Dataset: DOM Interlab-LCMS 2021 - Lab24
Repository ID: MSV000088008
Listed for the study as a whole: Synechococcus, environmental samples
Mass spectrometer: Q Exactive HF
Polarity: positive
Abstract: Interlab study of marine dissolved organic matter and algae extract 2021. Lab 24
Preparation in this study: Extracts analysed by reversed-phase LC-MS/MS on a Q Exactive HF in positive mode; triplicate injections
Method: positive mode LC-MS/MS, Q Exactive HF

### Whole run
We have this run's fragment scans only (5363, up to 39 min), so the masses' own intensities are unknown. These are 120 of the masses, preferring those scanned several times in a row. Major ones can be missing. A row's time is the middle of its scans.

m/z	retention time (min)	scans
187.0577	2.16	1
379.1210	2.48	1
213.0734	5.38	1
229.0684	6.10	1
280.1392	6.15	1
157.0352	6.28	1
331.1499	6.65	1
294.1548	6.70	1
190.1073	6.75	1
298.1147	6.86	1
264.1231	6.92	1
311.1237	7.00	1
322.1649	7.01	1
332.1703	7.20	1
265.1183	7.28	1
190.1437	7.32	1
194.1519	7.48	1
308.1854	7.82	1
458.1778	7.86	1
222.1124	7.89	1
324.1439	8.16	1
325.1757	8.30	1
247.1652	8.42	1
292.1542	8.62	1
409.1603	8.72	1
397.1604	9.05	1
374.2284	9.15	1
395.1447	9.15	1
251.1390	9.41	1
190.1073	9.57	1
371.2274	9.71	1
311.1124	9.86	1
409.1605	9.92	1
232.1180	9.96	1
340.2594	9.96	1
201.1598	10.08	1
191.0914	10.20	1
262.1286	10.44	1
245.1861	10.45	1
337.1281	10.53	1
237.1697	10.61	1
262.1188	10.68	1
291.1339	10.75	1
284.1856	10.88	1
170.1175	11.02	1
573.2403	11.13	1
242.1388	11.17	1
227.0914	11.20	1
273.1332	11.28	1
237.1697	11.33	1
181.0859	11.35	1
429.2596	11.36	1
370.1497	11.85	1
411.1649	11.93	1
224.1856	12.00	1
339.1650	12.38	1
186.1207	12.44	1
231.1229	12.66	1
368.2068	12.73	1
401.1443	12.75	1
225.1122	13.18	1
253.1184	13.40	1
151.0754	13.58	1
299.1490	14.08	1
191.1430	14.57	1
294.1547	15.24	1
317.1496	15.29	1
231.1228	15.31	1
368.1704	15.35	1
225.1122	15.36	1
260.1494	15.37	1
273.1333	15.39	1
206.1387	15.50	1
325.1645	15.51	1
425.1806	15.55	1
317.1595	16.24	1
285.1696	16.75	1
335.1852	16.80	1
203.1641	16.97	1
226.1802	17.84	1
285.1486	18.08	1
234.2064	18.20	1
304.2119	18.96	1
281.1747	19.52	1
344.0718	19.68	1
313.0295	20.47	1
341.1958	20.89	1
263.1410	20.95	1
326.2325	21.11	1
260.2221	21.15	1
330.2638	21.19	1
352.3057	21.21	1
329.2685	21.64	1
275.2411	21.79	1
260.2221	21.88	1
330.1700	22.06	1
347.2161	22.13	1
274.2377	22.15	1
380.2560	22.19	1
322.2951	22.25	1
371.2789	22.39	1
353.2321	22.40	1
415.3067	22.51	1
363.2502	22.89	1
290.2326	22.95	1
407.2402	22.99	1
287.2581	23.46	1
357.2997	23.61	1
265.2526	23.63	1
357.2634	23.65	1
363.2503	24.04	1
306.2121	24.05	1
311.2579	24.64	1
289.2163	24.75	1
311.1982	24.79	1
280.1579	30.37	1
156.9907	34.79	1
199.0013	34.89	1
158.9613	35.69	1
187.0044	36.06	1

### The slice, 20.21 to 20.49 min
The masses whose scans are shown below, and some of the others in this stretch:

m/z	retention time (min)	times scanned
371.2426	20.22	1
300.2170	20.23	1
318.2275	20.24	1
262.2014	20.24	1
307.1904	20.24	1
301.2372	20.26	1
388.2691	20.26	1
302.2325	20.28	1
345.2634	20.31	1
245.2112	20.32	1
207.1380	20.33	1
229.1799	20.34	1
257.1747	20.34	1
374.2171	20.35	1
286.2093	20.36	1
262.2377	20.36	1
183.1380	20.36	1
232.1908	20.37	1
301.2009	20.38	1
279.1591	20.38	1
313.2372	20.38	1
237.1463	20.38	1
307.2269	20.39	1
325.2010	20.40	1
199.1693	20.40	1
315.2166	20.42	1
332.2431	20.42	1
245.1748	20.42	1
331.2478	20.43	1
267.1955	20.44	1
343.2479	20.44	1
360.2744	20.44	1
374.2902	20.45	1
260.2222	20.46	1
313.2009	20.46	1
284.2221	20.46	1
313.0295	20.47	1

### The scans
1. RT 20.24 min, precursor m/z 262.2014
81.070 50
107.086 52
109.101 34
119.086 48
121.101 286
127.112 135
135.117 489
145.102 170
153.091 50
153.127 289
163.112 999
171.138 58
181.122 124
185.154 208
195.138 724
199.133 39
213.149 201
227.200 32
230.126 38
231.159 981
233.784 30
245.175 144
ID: [M+NH4]+ of C13H24O4; a weak lead is Dimethyl undecanedioate, COC(=O)CCCCCCCCCC(=O)OC or something close to it.
Chance of each structure for C13H24O4 [M+NH4]+: Dimethyl undecanedioate, COC(=O)CCCCCCCCCC(=O)OC (43%); Brassylic acid, O=C(O)CCCCCCCCCCCC(=O)O (3%); 12-methoxy-12-oxododecanoic acid, COC(=O)CCCCCCCCCCC(=O)O (3%); other (51%)
Fragment ions: 245.175 C13H25O4+; 231.159 C12H23O4+; 213.149 C12H21O3+; 195.138 C12H19O2+; 185.154 C11H21O2+; 181.122 C11H17O2+; 171.138 C10H19O2+; 163.112 C11H15O+; 153.127 C10H17O+; 145.102 C11H13+; 135.117 C10H15+; 127.112 C8H15O+; 121.101 C9H13+; 119.086 C9H11+; 107.086 C8H11+; 81.070 C6H9+

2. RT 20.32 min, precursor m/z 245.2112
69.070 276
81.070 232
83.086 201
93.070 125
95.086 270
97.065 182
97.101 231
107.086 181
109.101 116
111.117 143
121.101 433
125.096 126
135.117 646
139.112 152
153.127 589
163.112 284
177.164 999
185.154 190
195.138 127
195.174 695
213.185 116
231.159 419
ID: C14H29O3+; most likely C14H28O3 as [M+H]+. No structure assigned.
Fragment ions: 213.185 C13H25O2+; 195.174 C13H23O+; 185.154 C11H21O2+; 177.164 C13H21+; 125.096 C8H13O+; 121.101 C9H13+; 111.117 C8H15+; 109.101 C8H13+; 107.086 C8H11+; 97.101 C7H13+; 97.065 C6H9O+; 95.086 C7H11+; 93.070 C7H9+; 83.086 C6H11+; 81.070 C6H9+; 69.070 C5H9+

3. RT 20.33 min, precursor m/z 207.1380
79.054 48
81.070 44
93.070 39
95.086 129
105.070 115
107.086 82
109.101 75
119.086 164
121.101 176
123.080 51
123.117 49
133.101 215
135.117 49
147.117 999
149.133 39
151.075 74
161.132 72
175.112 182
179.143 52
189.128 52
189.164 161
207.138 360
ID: Ion formula C13H19O2+; adduct and structure open.
Fragment ions: 207.138 C13H19O2+ precursor; 189.128 C13H17O+; 179.143 C12H19O+; 175.112 C12H15O+; 161.132 C12H17+; 151.075 C9H11O2+; 147.117 C11H15+; 135.117 C10H15+; 133.101 C10H13+; 123.117 C9H15+; 123.080 C8H11O+; 121.101 C9H13+; 119.086 C9H11+; 109.101 C8H13+; 107.086 C8H11+; 105.070 C8H9+; 95.086 C7H11+; 81.070 C6H9+; 79.054 C6H7+

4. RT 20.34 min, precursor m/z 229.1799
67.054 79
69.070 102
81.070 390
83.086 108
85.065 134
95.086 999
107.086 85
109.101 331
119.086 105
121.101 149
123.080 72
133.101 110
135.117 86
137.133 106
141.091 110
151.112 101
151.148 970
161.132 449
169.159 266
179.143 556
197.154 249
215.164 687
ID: C13H25O3+; most likely C13H24O3 as [M+H]+. No structure assigned.
Fragment ions: 215.164 C12H23O3+; 197.154 C12H21O2+; 179.143 C12H19O+; 169.159 C11H21O+; 161.132 C12H17+; 151.148 C11H19+; 151.112 C10H15O+; 141.091 C8H13O2+; 137.133 C10H17+; 135.117 C10H15+; 133.101 C10H13+; 123.080 C8H11O+; 121.101 C9H13+; 119.086 C9H11+; 109.101 C8H13+; 107.086 C8H11+; 95.086 C7H11+; 85.065 C5H9O+; 83.086 C6H11+; 81.070 C6H9+; 69.070 C5H9+; 67.054 C5H7+

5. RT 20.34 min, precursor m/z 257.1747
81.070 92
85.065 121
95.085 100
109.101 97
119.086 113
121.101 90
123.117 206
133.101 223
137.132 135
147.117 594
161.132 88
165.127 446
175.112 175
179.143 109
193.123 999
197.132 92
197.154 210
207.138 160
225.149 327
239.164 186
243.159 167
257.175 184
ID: Ion formula C14H25O4+; adduct and structure open.
Fragment ions: 257.175 C14H25O4+ precursor; 243.159 C13H23O4+; 239.164 C14H23O3+; 225.149 C13H21O3+; 207.138 C13H19O2+; 197.154 C12H21O2+; 193.123 C12H17O2+; 179.143 C12H19O+; 175.112 C12H15O+; 165.127 C11H17O+; 161.132 C12H17+; 147.117 C11H15+; 137.132 C10H17+; 133.101 C10H13+; 123.117 C9H15+; 121.101 C9H13+; 119.086 C9H11+; 109.101 C8H13+; 95.085 C7H11+; 85.065 C5H9O+; 81.070 C6H9+

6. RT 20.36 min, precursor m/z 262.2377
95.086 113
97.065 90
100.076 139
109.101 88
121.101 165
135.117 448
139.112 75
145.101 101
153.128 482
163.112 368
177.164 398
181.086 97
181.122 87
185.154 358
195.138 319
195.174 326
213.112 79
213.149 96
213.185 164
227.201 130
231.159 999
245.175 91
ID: Appears at about the same time as scan 2, and together they fit one molecule, C14H28O3, as [M+H]+ there and [M+NH4]+ here. So this ion is probably C14H32NO3+.

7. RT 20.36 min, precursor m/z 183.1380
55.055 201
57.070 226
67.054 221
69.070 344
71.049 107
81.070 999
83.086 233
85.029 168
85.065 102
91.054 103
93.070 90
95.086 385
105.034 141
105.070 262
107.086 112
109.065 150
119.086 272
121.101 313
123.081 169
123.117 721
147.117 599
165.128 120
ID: Ion formula C11H19O2+; adduct and structure open.
Fragment ions: 165.128 C11H17O+; 147.117 C11H15+; 123.117 C9H15+; 123.081 C8H11O+; 121.101 C9H13+; 119.086 C9H11+; 109.065 C7H9O+; 107.086 C8H11+; 105.070 C8H9+; 95.086 C7H11+; 93.070 C7H9+; 91.054 C7H7+; 85.065 C5H9O+; 85.029 C4H5O2+; 83.086 C6H11+; 81.070 C6H9+; 71.049 C4H7O+; 69.070 C5H9+; 67.054 C5H7+; 57.070 C4H9+; 55.055 C4H7+

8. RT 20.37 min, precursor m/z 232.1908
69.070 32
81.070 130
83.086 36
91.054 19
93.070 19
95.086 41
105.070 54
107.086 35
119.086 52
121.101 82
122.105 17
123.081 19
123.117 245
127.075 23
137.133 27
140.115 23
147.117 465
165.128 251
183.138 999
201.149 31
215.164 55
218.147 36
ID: Ion formula C12H26NO3+; adduct and structure open. Class: Fatty Acyls.
Fragment ions: 215.164 C12H23O3+; 183.138 C11H19O2+; 165.128 C11H17O+; 147.117 C11H15+; 123.117 C9H15+; 121.101 C9H13+; 119.086 C9H11+; 105.070 C8H9+; 95.086 C7H11+; 81.070 C6H9+

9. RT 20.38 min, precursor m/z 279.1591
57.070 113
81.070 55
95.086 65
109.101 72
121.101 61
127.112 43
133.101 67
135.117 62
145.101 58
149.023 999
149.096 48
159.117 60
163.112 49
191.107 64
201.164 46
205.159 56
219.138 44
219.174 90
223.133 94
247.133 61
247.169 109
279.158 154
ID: Ion formula C16H23O4+; adduct and structure open. Class: Benzene and substituted derivatives. May be an in-source fragment.
Fragment ions: 279.158 C16H23O4+ precursor; 247.133 C15H19O3+; 223.133 C13H19O3+; 219.138 C14H19O2+; 205.159 C14H21O+; 201.164 C15H21+; 191.107 C12H15O2+; 163.112 C11H15O+; 159.117 C12H15+; 149.096 C10H13O+; 149.023 C8H5O3+; 145.101 C11H13+; 135.117 C10H15+; 133.101 C10H13+; 127.112 C8H15O+; 121.101 C9H13+; 109.101 C8H13+; 95.086 C7H11+; 81.070 C6H9+; 57.070 C4H9+

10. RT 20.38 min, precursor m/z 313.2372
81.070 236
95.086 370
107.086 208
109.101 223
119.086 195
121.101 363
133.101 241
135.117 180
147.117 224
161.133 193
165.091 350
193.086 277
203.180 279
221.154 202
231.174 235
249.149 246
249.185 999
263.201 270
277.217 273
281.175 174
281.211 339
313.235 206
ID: C18H33O4+; most likely C18H32O4 as [M+H]+. No structure assigned.
Fragment ions: 313.235 C18H33O4+ precursor; 281.211 C17H29O3+; 277.217 C18H29O2+; 263.201 C17H27O2+; 249.185 C16H25O2+; 231.174 C16H23O+; 203.180 C15H23+; 165.091 C10H13O2+; 161.133 C12H17+; 147.117 C11H15+; 135.117 C10H15+; 133.101 C10H13+; 121.101 C9H13+; 119.086 C9H11+; 109.101 C8H13+; 107.086 C8H11+; 95.086 C7H11+; 81.070 C6H9+

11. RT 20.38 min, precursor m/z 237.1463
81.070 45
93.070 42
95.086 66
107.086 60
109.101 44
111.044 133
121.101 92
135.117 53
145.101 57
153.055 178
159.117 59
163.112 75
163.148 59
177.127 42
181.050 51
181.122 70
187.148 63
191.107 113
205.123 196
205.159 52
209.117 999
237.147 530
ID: Ion formula C12H22NaO3+; adduct and structure open. Another ion of the same compound would help confirm this. Much of the strong signal is not assigned to this ion.

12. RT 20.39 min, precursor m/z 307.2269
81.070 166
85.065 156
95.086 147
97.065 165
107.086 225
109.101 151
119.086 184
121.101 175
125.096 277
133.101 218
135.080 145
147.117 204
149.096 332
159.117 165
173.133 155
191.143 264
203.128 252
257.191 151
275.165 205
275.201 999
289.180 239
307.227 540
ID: Ion formula C19H31O3+; adduct and structure open.
Fragment ions: 307.227 C19H31O3+ precursor; 275.201 C18H27O2+; 257.191 C18H25O+; 191.143 C13H19O+; 173.133 C13H17+; 159.117 C12H15+; 149.096 C10H13O+; 147.117 C11H15+; 135.080 C9H11O+; 133.101 C10H13+; 125.096 C8H13O+; 121.101 C9H13+; 119.086 C9H11+; 109.101 C8H13+; 107.086 C8H11+; 97.065 C6H9O+; 95.086 C7H11+; 85.065 C5H9O+; 81.070 C6H9+

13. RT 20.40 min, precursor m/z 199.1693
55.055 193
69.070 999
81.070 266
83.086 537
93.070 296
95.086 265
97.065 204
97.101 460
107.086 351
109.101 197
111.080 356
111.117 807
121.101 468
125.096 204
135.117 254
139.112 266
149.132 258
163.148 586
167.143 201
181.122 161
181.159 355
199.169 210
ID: C12H23O2+; most likely C12H22O2 as [M+H]+. No structure assigned.
Fragment ions: 199.169 C12H23O2+ precursor; 181.159 C12H21O+; 167.143 C11H19O+; 163.148 C12H19+; 149.132 C11H17+; 139.112 C9H15O+; 135.117 C10H15+; 125.096 C8H13O+; 121.101 C9H13+; 111.117 C8H15+; 111.080 C7H11O+; 109.101 C8H13+; 107.086 C8H11+; 97.101 C7H13+; 97.065 C6H9O+; 95.086 C7H11+; 93.070 C7H9+; 83.086 C6H11+; 81.070 C6H9+; 69.070 C5H9+; 55.055 C4H7+

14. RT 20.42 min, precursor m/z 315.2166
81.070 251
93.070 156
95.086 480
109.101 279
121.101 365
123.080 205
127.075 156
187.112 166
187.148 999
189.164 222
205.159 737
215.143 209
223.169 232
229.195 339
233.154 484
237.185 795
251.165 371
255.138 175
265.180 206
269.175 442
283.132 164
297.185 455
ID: C17H31O5+; most likely C17H30O5 as [M+H]+. No structure assigned.
Fragment ions: 269.175 C15H25O4+; 265.180 C16H25O3+; 251.165 C15H23O3+; 237.185 C15H25O2+; 233.154 C15H21O2+; 223.169 C14H23O2+; 215.143 C15H19O+; 205.159 C14H21O+; 189.164 C14H21+; 187.148 C14H19+; 127.075 C7H11O2+; 123.080 C8H11O+; 121.101 C9H13+; 109.101 C8H13+; 95.086 C7H11+; 93.070 C7H9+; 81.070 C6H9+

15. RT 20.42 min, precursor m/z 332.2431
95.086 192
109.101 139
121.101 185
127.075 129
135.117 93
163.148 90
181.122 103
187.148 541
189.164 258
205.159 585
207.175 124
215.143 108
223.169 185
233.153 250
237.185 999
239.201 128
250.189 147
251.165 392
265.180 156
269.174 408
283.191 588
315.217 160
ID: Ion formula C17H34NO5+; adduct and structure open.
Fragment ions: 315.217 C17H31O5+; 283.191 C16H27O4+; 269.174 C15H25O4+; 265.180 C16H25O3+; 251.165 C15H23O3+; 239.201 C15H27O2+; 237.185 C15H25O2+; 233.153 C15H21O2+; 223.169 C14H23O2+; 215.143 C15H19O+; 207.175 C14H23O+; 205.159 C14H21O+; 189.164 C14H21+; 187.148 C14H19+; 181.122 C11H17O2+; 163.148 C12H19+; 135.117 C10H15+; 127.075 C7H11O2+; 121.101 C9H13+; 109.101 C8H13+; 95.086 C7H11+

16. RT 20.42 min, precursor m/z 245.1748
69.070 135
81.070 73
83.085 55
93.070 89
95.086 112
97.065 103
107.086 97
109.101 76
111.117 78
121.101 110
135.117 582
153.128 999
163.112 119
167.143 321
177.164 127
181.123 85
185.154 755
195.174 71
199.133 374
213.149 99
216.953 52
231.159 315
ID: C13H25O4+; most likely C13H24O4 as [M+H]+. No structure assigned.
Fragment ions: 231.159 C12H23O4+; 213.149 C12H21O3+; 199.133 C11H19O3+; 185.154 C11H21O2+; 181.123 C11H17O2+; 167.143 C11H19O+; 163.112 C11H15O+; 153.128 C10H17O+; 135.117 C10H15+; 121.101 C9H13+; 111.117 C8H15+; 109.101 C8H13+; 107.086 C8H11+; 97.065 C6H9O+; 95.086 C7H11+; 93.070 C7H9+; 83.085 C6H11+; 81.070 C6H9+; 69.070 C5H9+

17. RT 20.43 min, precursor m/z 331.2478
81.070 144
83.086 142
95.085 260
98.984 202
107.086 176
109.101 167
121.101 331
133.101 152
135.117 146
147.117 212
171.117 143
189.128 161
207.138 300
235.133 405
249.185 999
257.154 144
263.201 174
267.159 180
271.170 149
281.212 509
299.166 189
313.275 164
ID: C18H35O5+; most likely C18H34O5 as [M+H]+. No structure assigned.
Fragment ions: 281.212 C17H29O3+; 263.201 C17H27O2+; 249.185 C16H25O2+; 171.117 C13H15+; 147.117 C11H15+; 135.117 C10H15+; 133.101 C10H13+; 121.101 C9H13+; 109.101 C8H13+; 107.086 C8H11+; 95.085 C7H11+; 83.086 C6H11+; 81.070 C6H9+

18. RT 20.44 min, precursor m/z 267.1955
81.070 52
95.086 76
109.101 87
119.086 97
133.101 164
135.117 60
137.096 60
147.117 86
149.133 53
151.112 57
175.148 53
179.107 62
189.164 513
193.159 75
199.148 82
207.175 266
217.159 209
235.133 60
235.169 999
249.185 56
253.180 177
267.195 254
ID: Ion formula C16H27O3+; adduct and structure open. May be an in-source fragment.
Fragment ions: 267.195 C16H27O3+ precursor; 253.180 C15H25O3+; 249.185 C16H25O2+; 235.169 C15H23O2+; 217.159 C15H21O+; 207.175 C14H23O+; 199.148 C15H19+; 193.159 C13H21O+; 189.164 C14H21+; 179.107 C11H15O2+; 175.148 C13H19+; 151.112 C10H15O+; 149.133 C11H17+; 147.117 C11H15+; 137.096 C9H13O+; 135.117 C10H15+; 133.101 C10H13+; 119.086 C9H11+; 109.101 C8H13+; 95.086 C7H11+; 81.070 C6H9+

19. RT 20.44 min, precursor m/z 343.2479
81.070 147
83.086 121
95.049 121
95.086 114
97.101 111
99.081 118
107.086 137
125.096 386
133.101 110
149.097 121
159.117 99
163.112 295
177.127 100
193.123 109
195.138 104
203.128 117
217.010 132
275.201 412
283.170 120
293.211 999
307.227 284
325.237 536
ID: A weak lead: FA 18:2;O3 methyl ester, C19H34O5, [M+H]+.
Fragment ions: 325.237 C19H33O4+; 307.227 C19H31O3+; 293.211 C18H29O3+; 275.201 C18H27O2+; 203.128 C10H19O4+; 195.138 C12H19O2+; 177.127 C12H17O+; 163.112 C11H15O+; 159.117 C12H15+; 149.097 C10H13O+; 133.101 C10H13+; 125.096 C8H13O+; 107.086 C8H11+; 99.081 C6H11O+; 97.101 C7H13+; 95.086 C7H11+; 95.049 C6H7O+; 83.086 C6H11+; 81.070 C6H9+

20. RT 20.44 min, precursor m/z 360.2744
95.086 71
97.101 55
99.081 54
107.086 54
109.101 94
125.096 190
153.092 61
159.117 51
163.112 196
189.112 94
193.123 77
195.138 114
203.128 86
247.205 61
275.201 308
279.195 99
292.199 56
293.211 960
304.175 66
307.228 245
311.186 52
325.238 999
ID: Appears at about the same time as scan 19, and together they fit one molecule, C19H34O5, as [M+H]+ there and [M+NH4]+ here. That would make the ion C19H38NO5+.
Fragment ions: 325.238 C19H33O4+; 307.228 C19H31O3+; 293.211 C18H29O3+; 279.195 C17H27O3+; 275.201 C18H27O2+; 247.205 C17H27O+; 203.128 C10H19O4+; 195.138 C12H19O2+; 193.123 C12H17O2+; 189.112 C9H17O4+; 163.112 C11H15O+; 159.117 C12H15+; 153.092 C9H13O2+; 125.096 C8H13O+; 109.101 C8H13+; 107.086 C8H11+; 99.081 C6H11O+; 97.101 C7H13+; 95.086 C7H11+

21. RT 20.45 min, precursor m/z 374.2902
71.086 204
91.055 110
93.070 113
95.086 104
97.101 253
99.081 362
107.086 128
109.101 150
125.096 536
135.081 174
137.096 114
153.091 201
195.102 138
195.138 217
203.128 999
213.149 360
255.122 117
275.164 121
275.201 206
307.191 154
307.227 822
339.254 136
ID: C20H40NO5+; most likely C20H36O5 as [M+NH4]+. No structure assigned.
Fragment ions: 307.227 C19H31O3+; 275.201 C18H27O2+; 213.149 C12H21O3+; 203.128 C10H19O4+; 195.138 C12H19O2+; 195.102 C11H15O3+; 153.091 C9H13O2+; 137.096 C9H13O+; 135.081 C9H11O+; 125.096 C8H13O+; 109.101 C8H13+; 107.086 C8H11+; 99.081 C6H11O+; 97.101 C7H13+; 95.086 C7H11+; 93.070 C7H9+; 91.055 C7H7+; 71.086 C5H11+

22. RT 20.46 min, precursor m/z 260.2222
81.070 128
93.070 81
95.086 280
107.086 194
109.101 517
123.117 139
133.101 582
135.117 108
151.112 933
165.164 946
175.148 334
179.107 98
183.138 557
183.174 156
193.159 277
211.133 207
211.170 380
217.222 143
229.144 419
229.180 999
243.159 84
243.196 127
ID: C14H30NO3+; most likely C14H26O3 as [M+NH4]+. No structure assigned.
Fragment ions: 243.196 C14H27O3+; 229.180 C13H25O3+; 211.170 C13H23O2+; 193.159 C13H21O+; 183.174 C12H23O+; 183.138 C11H19O2+; 175.148 C13H19+; 165.164 C12H21+; 135.117 C10H15+; 133.101 C10H13+; 123.117 C9H15+; 109.101 C8H13+; 107.086 C8H11+; 95.086 C7H11+; 93.070 C7H9+; 81.070 C6H9+

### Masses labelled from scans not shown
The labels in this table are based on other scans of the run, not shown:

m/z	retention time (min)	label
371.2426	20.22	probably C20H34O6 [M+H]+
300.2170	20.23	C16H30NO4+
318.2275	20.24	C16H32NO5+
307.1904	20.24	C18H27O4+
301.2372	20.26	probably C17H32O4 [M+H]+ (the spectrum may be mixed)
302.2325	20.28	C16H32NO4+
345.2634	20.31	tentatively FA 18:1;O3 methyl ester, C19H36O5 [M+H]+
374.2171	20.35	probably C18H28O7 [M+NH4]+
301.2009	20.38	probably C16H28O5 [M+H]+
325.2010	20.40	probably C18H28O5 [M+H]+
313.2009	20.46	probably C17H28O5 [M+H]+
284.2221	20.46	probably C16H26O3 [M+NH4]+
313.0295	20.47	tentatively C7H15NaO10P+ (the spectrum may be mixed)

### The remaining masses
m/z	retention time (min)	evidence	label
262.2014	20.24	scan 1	tentatively Dimethyl undecanedioate or an isomer, C13H24O4 [M+NH4]+, usually a lab contaminant
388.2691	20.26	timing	probably [M+NH4]+ of the molecule that gives 371.2426 (C20H34O6)
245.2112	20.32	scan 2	probably C14H28O3 [M+H]+
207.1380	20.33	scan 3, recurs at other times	C13H19O2+ (perhaps background, or a peak's tail)
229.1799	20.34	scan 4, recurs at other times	probably C13H24O3 [M+H]+ (perhaps background, or a peak's tail)
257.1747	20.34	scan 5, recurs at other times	C14H25O4+ (perhaps background, or a peak's tail)
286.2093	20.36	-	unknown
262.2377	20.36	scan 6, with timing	probably [M+NH4]+ of the molecule that gives 245.2112 (C14H28O3)
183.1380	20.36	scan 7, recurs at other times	C11H19O2+ (perhaps background, or a peak's tail)
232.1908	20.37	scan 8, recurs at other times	C12H26NO3+ (perhaps background, or a peak's tail)
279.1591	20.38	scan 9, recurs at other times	C16H23O4+ (perhaps background, or a peak's tail)
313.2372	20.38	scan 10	probably C18H32O4 [M+H]+
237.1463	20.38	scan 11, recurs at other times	probably C12H22NaO3+ (the spectrum may be mixed) (perhaps background, or a peak's tail)
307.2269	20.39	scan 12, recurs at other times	C19H31O3+ (perhaps background, or a peak's tail)
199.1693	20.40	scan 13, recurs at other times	probably C12H22O2 [M+H]+ (perhaps background, or a peak's tail)
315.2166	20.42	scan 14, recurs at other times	probably C17H30O5 [M+H]+ (perhaps background, or a peak's tail)
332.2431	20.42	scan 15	C17H34NO5+
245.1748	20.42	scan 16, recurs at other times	probably C13H24O4 [M+H]+ (perhaps background, or a peak's tail)
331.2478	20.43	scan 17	probably C18H34O5 [M+H]+
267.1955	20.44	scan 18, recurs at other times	C16H27O3+ (perhaps background, or a peak's tail)
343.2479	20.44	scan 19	tentatively FA 18:2;O3 methyl ester, C19H34O5 [M+H]+
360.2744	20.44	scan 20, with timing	probably [M+NH4]+ of the molecule that gives 343.2479 (tentatively FA 18:2;O3 methyl ester)
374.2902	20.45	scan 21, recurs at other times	probably C20H36O5 [M+NH4]+ (perhaps background, or a peak's tail)
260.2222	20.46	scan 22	probably C14H26O3 [M+NH4]+

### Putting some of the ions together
- At 20.22 min, 2 masses probably come from one molecule, C20H34O6: 371.2426 [M+H]+ and 388.2691 [M+NH4]+.
- At 20.32 min, 2 masses probably come from one molecule, C14H28O3: 245.2112 [M+H]+ and 262.2377 [M+NH4]+.
- At 20.44 min, 2 masses probably come from one molecule, tentatively FA 18:2;O3 methyl ester (C19H34O5): 343.2479 [M+H]+ and 360.2744 [M+NH4]+.